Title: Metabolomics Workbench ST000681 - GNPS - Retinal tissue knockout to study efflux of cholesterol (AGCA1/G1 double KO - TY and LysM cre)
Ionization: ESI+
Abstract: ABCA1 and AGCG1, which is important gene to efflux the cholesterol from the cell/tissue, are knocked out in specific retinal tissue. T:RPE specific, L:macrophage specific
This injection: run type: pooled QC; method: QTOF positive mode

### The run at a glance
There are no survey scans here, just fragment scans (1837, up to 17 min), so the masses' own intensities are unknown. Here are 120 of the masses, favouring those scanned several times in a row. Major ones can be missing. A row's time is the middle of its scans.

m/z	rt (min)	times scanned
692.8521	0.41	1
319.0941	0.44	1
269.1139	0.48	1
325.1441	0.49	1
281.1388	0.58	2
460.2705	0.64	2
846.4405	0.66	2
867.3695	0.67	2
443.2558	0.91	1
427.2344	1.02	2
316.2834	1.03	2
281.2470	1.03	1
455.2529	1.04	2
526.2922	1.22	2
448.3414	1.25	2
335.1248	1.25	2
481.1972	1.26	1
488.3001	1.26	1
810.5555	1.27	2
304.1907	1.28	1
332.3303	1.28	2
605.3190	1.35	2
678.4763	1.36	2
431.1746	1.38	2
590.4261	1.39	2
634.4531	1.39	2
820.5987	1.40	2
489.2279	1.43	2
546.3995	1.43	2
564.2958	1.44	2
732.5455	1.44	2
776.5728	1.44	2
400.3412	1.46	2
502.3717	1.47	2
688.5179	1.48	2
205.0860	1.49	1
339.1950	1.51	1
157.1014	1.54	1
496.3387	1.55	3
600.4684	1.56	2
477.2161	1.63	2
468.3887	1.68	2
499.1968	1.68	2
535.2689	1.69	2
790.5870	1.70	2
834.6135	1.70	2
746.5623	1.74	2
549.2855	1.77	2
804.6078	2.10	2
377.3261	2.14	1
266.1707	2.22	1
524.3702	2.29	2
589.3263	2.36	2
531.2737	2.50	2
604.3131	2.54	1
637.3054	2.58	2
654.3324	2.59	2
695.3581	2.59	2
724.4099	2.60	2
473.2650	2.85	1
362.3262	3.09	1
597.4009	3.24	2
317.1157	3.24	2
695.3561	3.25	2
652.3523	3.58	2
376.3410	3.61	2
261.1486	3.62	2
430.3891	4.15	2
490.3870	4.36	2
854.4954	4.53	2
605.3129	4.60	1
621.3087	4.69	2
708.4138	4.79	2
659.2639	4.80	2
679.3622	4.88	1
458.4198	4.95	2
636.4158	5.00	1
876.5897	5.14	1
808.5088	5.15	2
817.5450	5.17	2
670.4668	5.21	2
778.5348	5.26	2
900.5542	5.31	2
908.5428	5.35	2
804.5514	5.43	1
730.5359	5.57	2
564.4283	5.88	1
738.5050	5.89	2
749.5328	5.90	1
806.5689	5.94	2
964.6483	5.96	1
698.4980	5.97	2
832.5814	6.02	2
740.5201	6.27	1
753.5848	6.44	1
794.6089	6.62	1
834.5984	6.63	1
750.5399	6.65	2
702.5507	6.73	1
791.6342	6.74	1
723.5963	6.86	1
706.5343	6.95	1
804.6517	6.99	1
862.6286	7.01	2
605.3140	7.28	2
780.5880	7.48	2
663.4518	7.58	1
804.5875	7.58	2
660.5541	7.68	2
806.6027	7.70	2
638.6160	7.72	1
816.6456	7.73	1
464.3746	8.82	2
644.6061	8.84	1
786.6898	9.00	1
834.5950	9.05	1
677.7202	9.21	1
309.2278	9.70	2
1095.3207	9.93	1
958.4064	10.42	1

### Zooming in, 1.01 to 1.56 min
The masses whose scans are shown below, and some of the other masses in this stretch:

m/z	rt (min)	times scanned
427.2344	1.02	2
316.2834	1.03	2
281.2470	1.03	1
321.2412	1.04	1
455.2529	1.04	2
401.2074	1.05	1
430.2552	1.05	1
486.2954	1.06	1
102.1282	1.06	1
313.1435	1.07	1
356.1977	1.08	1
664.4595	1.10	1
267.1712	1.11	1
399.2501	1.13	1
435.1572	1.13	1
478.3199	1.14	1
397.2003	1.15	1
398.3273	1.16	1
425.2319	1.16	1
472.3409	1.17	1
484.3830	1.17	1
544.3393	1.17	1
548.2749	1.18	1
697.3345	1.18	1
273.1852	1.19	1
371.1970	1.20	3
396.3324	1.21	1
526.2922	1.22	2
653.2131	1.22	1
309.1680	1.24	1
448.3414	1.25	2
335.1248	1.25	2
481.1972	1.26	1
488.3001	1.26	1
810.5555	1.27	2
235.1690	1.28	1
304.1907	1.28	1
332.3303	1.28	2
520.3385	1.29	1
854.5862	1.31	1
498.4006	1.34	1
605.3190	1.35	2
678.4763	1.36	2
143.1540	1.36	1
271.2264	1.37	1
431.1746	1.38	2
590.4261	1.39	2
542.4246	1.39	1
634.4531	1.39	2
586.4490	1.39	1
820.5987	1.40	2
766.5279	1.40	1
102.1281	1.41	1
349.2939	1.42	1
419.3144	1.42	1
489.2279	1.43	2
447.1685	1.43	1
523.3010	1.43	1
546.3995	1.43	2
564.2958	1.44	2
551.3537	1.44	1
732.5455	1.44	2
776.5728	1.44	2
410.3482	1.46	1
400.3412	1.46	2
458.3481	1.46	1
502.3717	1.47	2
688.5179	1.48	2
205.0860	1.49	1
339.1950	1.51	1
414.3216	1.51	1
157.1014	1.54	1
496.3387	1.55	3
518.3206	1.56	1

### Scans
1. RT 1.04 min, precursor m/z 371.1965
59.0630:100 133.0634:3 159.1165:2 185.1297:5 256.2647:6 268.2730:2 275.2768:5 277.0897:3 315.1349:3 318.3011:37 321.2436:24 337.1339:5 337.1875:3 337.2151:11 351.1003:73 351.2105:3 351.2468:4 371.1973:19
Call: Tentative composition C21H27N2O4+. This ion alone may not settle the call. Some main peaks are unassigned, so the spectrum may be mixed.

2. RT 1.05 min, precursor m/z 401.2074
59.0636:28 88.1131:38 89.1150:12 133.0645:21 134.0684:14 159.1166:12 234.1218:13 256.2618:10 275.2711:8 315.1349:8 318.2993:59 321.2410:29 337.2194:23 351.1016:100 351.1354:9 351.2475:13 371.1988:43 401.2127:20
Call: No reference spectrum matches. Formula: undetermined. Neutral losses: CH2O to 371.1988, HPO3 to 321.2410. Fragments with one fitting formula: 159.1166 C12H15+, 88.1131 C5H14N+.

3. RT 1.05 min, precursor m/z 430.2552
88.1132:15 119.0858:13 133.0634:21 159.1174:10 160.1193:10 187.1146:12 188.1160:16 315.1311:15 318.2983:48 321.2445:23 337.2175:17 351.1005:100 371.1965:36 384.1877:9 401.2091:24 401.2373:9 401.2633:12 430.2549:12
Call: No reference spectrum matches. Formula: undetermined. Fragments with one fitting formula: 159.1174 C12H15+, 119.0858 C9H11+, 88.1132 C5H14N+.

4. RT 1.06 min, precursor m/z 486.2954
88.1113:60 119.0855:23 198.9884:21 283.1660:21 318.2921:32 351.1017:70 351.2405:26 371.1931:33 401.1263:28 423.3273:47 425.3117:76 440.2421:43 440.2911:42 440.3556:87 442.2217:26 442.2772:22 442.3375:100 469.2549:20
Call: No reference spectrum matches. Formula: undetermined. Neutral losses: CH2O2 to 440.2911. Fragments with one fitting formula: 119.0855 C9H11+, 88.1113 C5H14N+.

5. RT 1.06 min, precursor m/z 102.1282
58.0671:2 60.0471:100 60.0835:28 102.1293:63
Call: Tentative composition C6H16N+. Some main peaks are unassigned, so the spectrum may be mixed.

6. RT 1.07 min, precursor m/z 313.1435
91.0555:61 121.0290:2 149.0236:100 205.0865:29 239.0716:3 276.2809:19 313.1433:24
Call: [M+H]+ of C19H20O4; probably Benzyl butyl phthalate, CCCCOC(=O)c1ccccc1C(=O)OCc1ccccc1 or a near isomer. Class: Benzene and substituted derivatives.
Annotated peaks: 149.0236 = C8H5O3+; 205.0865 = C12H13O3+; 313.1433 = C19H21O4+ precursor
Possible structures for C19H20O4 [M+H]+ (probability): Benzyl butyl phthalate, CCCCOC(=O)c1ccccc1C(=O)OCc1ccccc1: 0.45; not listed: 0.55

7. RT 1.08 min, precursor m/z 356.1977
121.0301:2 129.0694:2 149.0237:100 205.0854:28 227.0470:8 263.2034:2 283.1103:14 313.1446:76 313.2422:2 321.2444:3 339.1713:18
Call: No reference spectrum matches. Formula candidates: C18H31NO4P+ 0.08. Neutral losses: NH3 to 339.1713.

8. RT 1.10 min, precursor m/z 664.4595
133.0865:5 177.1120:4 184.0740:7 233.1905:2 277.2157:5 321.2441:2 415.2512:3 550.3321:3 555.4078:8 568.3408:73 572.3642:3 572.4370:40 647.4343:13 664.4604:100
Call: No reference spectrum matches. Formula: undetermined. Neutral losses: NH3 to 647.4343. Fragments with one fitting formula: 133.0865 C6H13O3+.

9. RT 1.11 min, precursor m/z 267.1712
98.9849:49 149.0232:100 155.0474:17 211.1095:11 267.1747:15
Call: [M+H]+ of C12H27O4P, probably Tributyl phosphate, CCCCOP(=O)(OCCCC)OCCCC. Some main peaks are unassigned, so the spectrum may be mixed.

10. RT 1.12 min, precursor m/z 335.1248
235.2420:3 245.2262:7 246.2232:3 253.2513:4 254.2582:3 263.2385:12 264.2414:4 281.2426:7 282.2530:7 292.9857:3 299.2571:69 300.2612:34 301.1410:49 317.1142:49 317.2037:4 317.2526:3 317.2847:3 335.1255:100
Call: Tentative composition C16H24KO5+. This ion alone may not settle the call. Some main peaks are unassigned, so the spectrum may be mixed.

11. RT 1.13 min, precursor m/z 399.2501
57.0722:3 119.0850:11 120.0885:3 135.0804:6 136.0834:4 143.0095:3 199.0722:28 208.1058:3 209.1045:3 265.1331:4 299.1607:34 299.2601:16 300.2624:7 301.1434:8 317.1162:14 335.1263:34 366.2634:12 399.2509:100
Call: [M+H]+ of C18H39O7P; probably Tri(butoxyethyl)phosphate, CCCCOCCOP(=O)(OCCOCCCC)OCCOCCCC or a near isomer. Class: Organic phosphoric acids and derivatives.
Annotated peaks: 119.0850 = C9H11+; 135.0804 = C9H11O+; 199.0722 = C6H16O5P+; 299.1607 = C12H28O6P+; 299.2601 = C18H35O3+; 301.1434 = C11H26O7P+; 399.2509 = C18H40O7P+ precursor
Possible structures for C18H39O7P [M+H]+ (probability): Tri(butoxyethyl)phosphate, CCCCOCCOP(=O)(OCCOCCCC)OCCOCCCC: 0.64; tris[1-(2-methylpropoxy)ethyl] phosphate, CC(C)COC(C)OP(=O)(OC(C)OCC(C)C)OC(C)OCC(C)C: 0.09; not listed: 0.27

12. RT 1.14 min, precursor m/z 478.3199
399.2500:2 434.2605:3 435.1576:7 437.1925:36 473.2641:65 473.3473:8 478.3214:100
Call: Tentative composition C33H40N3+. Some main peaks are unassigned, so the spectrum may be mixed.

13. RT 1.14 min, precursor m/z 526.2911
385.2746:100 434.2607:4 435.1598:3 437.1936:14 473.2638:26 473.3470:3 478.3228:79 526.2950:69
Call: lysophosphatidylethanolamine; LPE 22:6; C27H44NO7P; [M+H]+. Double-bond position and branching are not determined.
Annotated peaks: 385.2746 = C25H37O3+; 526.2950 = C27H45NO7P+ precursor

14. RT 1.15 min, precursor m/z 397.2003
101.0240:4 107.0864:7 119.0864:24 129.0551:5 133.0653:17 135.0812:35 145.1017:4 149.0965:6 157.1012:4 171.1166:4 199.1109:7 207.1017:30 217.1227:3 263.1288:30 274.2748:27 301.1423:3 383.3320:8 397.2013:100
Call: Tentative composition C24H29O5+.
Annotated peaks: 101.0240 = C4H5O3+; 107.0864 = C8H11+; 119.0864 = C9H11+; 129.0551 = C6H9O3+; 133.0653 = C9H9O+; 135.0812 = C9H11O+; 145.1017 = C11H13+; 149.0965 = C10H13O+; 157.1012 = C12H13+; 171.1166 = C13H15+; 199.1109 = C14H15O+; 207.1017 = C12H15O3+; 217.1227 = C14H17O2+; 263.1288 = C15H19O4+; 301.1423 = C18H21O4+; 397.2013 = C24H29O5+ precursor
Possible structures for C24H30O6 [M+H-H2O]+ (probability): Dimethyldibenzylidene sorbitol, Cc1ccc(C2OC3COC(c4ccc(C)c(C)c4)OC3C(C(O)CO)O2)cc1C: 0.10; Cc1cc(C)cc(C2OC3COC(c4cc(C)cc(C)c4)OC3C(C(O)CO)O2)c1: 0.03; not listed: 0.87

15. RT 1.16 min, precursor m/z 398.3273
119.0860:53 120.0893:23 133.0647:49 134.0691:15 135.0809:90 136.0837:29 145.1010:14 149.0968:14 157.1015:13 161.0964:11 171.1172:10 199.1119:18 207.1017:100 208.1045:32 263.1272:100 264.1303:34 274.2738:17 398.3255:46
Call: Tentative composition C23H44NO4+.
Annotated peaks: 119.0860 = C9H11+; 133.0647 = C9H9O+; 135.0809 = C9H11O+; 145.1010 = C11H13+; 149.0968 = C10H13O+; 157.1015 = C12H13+; 161.0964 = C11H13O+; 171.1172 = C13H15+; 199.1119 = C14H15O+; 207.1017 = C12H15O3+; 274.2738 = C16H36NO2+; 398.3255 = C23H44NO4+ precursor

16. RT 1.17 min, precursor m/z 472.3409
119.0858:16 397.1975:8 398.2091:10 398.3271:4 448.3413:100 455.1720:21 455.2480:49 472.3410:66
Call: The ion is C22H51NO7P+. Possibly formed in the source.

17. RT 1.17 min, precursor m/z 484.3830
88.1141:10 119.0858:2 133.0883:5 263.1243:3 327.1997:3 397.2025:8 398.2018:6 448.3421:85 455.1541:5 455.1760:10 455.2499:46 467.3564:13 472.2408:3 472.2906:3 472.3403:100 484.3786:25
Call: Tentative composition C24H54NO8+. This spectrum alone may not be enough to confirm it. Some main peaks are unassigned, so the spectrum may be mixed.

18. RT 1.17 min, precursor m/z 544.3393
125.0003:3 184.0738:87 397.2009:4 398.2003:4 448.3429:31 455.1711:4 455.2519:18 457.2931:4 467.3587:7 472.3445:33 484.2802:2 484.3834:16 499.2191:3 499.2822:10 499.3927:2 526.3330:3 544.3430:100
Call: Likely formula C28H50NO7P ([M+H]+, ion C28H51NO7P+). Class: Glycerophospholipids.
Annotated peaks: 184.0738 = C5H15NO4P+; 448.3429 = C27H46NO4+; 499.2822 = C26H44O7P+; 544.3430 = C28H51NO7P+ precursor

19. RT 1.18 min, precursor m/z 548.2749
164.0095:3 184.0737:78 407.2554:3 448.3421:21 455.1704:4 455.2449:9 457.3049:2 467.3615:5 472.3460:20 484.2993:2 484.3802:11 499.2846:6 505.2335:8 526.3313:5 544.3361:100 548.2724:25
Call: Appears at about the same time as scan 13, and the two masses fit one molecule, C27H44NO7P, as [M+H]+ there and [M+Na]+ here. The ion is then C27H44NNaO7P+.

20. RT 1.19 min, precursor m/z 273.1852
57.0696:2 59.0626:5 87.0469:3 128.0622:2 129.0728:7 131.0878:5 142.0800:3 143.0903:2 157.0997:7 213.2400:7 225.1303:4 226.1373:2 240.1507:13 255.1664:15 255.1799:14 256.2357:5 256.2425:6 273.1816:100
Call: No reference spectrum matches. Formula: undetermined. Fragments with one fitting formula: 57.0696 C4H9+.

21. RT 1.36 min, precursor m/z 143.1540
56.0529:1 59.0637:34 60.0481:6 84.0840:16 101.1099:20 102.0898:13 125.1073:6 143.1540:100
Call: Tentative composition C8H19N2+. This ion alone may not settle the call.

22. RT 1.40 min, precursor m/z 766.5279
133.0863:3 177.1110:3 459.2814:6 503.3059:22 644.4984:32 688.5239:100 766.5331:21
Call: Tentative composition C39H76NO13+. This scan alone may not settle the call.

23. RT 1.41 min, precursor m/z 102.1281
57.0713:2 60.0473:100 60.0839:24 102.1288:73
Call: Tentative composition C6H16N+. Some main peaks are unassigned, so the spectrum may be mixed.

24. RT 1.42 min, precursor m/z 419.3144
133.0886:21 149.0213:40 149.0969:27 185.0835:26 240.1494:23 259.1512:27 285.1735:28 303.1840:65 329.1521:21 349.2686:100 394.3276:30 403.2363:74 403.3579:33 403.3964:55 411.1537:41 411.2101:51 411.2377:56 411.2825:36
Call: Tentative composition C26H43O4+. Some main peaks are unassigned, so the spectrum may be mixed.

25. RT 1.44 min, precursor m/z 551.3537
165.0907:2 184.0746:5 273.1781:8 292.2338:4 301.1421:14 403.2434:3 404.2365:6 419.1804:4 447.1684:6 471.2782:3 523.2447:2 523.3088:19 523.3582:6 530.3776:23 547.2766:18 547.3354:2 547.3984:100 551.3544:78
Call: Tentative composition C29H52NaO8+. This ion alone may not settle the call. Some main peaks are unassigned, so the spectrum may be mixed.

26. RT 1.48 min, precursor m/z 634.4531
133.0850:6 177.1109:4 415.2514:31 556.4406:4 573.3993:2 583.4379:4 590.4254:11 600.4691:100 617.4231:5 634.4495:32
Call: Tentative composition C33H64NO10+. This scan alone may not settle the call. Some main peaks are unassigned, so the spectrum may be mixed.

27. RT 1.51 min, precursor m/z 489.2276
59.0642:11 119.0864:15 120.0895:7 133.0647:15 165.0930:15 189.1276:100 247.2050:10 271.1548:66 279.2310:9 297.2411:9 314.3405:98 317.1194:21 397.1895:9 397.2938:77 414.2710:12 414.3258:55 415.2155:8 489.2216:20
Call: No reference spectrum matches. Formula: undetermined. Fragments with one fitting formula: 119.0864 C9H11+.

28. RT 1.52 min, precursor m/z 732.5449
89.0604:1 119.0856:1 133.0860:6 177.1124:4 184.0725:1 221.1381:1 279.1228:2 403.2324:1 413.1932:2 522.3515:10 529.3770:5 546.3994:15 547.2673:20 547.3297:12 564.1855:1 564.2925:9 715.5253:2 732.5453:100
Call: Tentative composition C36H78NO13+. This scan alone may not settle the call.

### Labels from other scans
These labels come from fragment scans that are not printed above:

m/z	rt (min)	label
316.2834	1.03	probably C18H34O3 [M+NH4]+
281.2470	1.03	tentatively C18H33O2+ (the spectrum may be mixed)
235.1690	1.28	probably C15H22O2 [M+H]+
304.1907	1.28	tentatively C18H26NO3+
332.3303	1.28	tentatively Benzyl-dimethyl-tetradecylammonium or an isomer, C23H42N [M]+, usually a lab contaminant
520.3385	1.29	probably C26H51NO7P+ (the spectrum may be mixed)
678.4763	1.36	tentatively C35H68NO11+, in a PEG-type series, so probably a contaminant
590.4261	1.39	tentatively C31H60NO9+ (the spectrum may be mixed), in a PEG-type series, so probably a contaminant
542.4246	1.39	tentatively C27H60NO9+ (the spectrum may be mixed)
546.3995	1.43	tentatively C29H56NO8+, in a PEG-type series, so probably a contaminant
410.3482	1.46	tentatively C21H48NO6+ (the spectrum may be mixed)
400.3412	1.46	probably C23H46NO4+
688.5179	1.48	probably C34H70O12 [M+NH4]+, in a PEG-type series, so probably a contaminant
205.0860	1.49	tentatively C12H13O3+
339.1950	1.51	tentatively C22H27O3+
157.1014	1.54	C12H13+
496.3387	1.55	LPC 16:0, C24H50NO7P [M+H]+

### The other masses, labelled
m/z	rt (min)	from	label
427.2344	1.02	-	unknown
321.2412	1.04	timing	probably [M+Na]+ of the molecule that gives 316.2834 (C18H34O3)
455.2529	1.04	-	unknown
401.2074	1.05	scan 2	unknown
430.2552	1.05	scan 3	unknown
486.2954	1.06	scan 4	unknown
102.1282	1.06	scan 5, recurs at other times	tentatively C6H16N+ (the spectrum may be mixed) (perhaps background, or a peak's tail)
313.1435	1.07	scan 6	likely Benzyl butyl phthalate or an isomer, C19H20O4 [M+H]+, usually a lab contaminant
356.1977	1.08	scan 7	unknown
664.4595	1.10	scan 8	unknown
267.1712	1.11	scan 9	likely Tributyl phosphate, C12H27O4P [M+H]+ (the spectrum may be mixed), usually a lab contaminant
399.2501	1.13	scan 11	likely Tri(butoxyethyl)phosphate or an isomer, C18H39O7P [M+H]+, usually a lab contaminant
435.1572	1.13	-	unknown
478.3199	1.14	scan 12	tentatively C33H40N3+ (the spectrum may be mixed)
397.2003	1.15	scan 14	tentatively C24H29O5+
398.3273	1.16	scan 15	tentatively C23H44NO4+
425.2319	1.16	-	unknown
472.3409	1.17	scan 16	probably C22H51NO7P+
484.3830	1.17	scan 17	tentatively C24H54NO8+ (the spectrum may be mixed)
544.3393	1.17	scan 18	probably C28H50NO7P [M+H]+
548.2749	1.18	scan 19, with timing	probably [M+Na]+ of the molecule that gives 526.2922 (LPE 22:6)
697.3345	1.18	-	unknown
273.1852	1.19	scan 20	unknown
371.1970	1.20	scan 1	tentatively C21H27N2O4+ (the spectrum may be mixed)
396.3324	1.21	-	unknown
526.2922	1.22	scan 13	LPE 22:6, C27H44NO7P [M+H]+
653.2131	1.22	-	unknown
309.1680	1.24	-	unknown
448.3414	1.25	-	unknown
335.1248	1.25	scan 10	tentatively C16H24KO5+ (the spectrum may be mixed)
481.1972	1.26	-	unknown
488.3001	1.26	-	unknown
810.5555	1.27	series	probably an ethoxylated polymer, one of a series with steps of C2H4O
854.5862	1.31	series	probably an ethoxylated polymer, one of a series with steps of C2H4O
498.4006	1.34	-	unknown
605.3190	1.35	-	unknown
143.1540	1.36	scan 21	tentatively C8H19N2+
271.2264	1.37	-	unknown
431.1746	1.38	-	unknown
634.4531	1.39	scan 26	tentatively C33H64NO10+ (the spectrum may be mixed), in a PEG-type series, so probably a contaminant
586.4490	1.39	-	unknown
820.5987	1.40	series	probably an ethoxylated polymer, one of a series with steps of C2H4O
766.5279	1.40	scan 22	tentatively C39H76NO13+, in a PEG-type series, so probably a contaminant
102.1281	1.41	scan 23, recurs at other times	tentatively C6H16N+ (the spectrum may be mixed) (perhaps background, or a peak's tail)
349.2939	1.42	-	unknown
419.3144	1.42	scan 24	tentatively C26H43O4+ (the spectrum may be mixed)
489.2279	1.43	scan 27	unknown
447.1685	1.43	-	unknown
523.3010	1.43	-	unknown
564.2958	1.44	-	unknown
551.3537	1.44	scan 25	tentatively C29H52NaO8+ (the spectrum may be mixed)
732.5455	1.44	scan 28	tentatively C36H78NO13+, in a PEG-type series, so probably a contaminant
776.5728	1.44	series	probably an ethoxylated polymer, one of a series with steps of C2H4O
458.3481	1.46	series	probably an ethoxylated polymer, one of a series with steps of C2H4O
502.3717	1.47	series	probably an ethoxylated polymer, one of a series with steps of C2H4O
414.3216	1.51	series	probably an ethoxylated polymer, one of a series with steps of C2H4O
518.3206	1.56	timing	probably [M+Na]+ of the molecule that gives 496.3387 (LPC 16:0)

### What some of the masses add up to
- At 1.03 min, 2 masses probably come from one molecule, C18H34O3: 316.2834 [M+NH4]+ and 321.2412 [M+Na]+.
- At 1.22 min, 2 masses probably come from one molecule, LPE 22:6 (C27H44NO7P): 526.2922 [M+H]+ and 548.2749 [M+Na]+.
- At 1.55 min, 2 masses probably come from one molecule, LPC 16:0 (C24H50NO7P): 496.3387 [M+H]+ and 518.3206 [M+Na]+.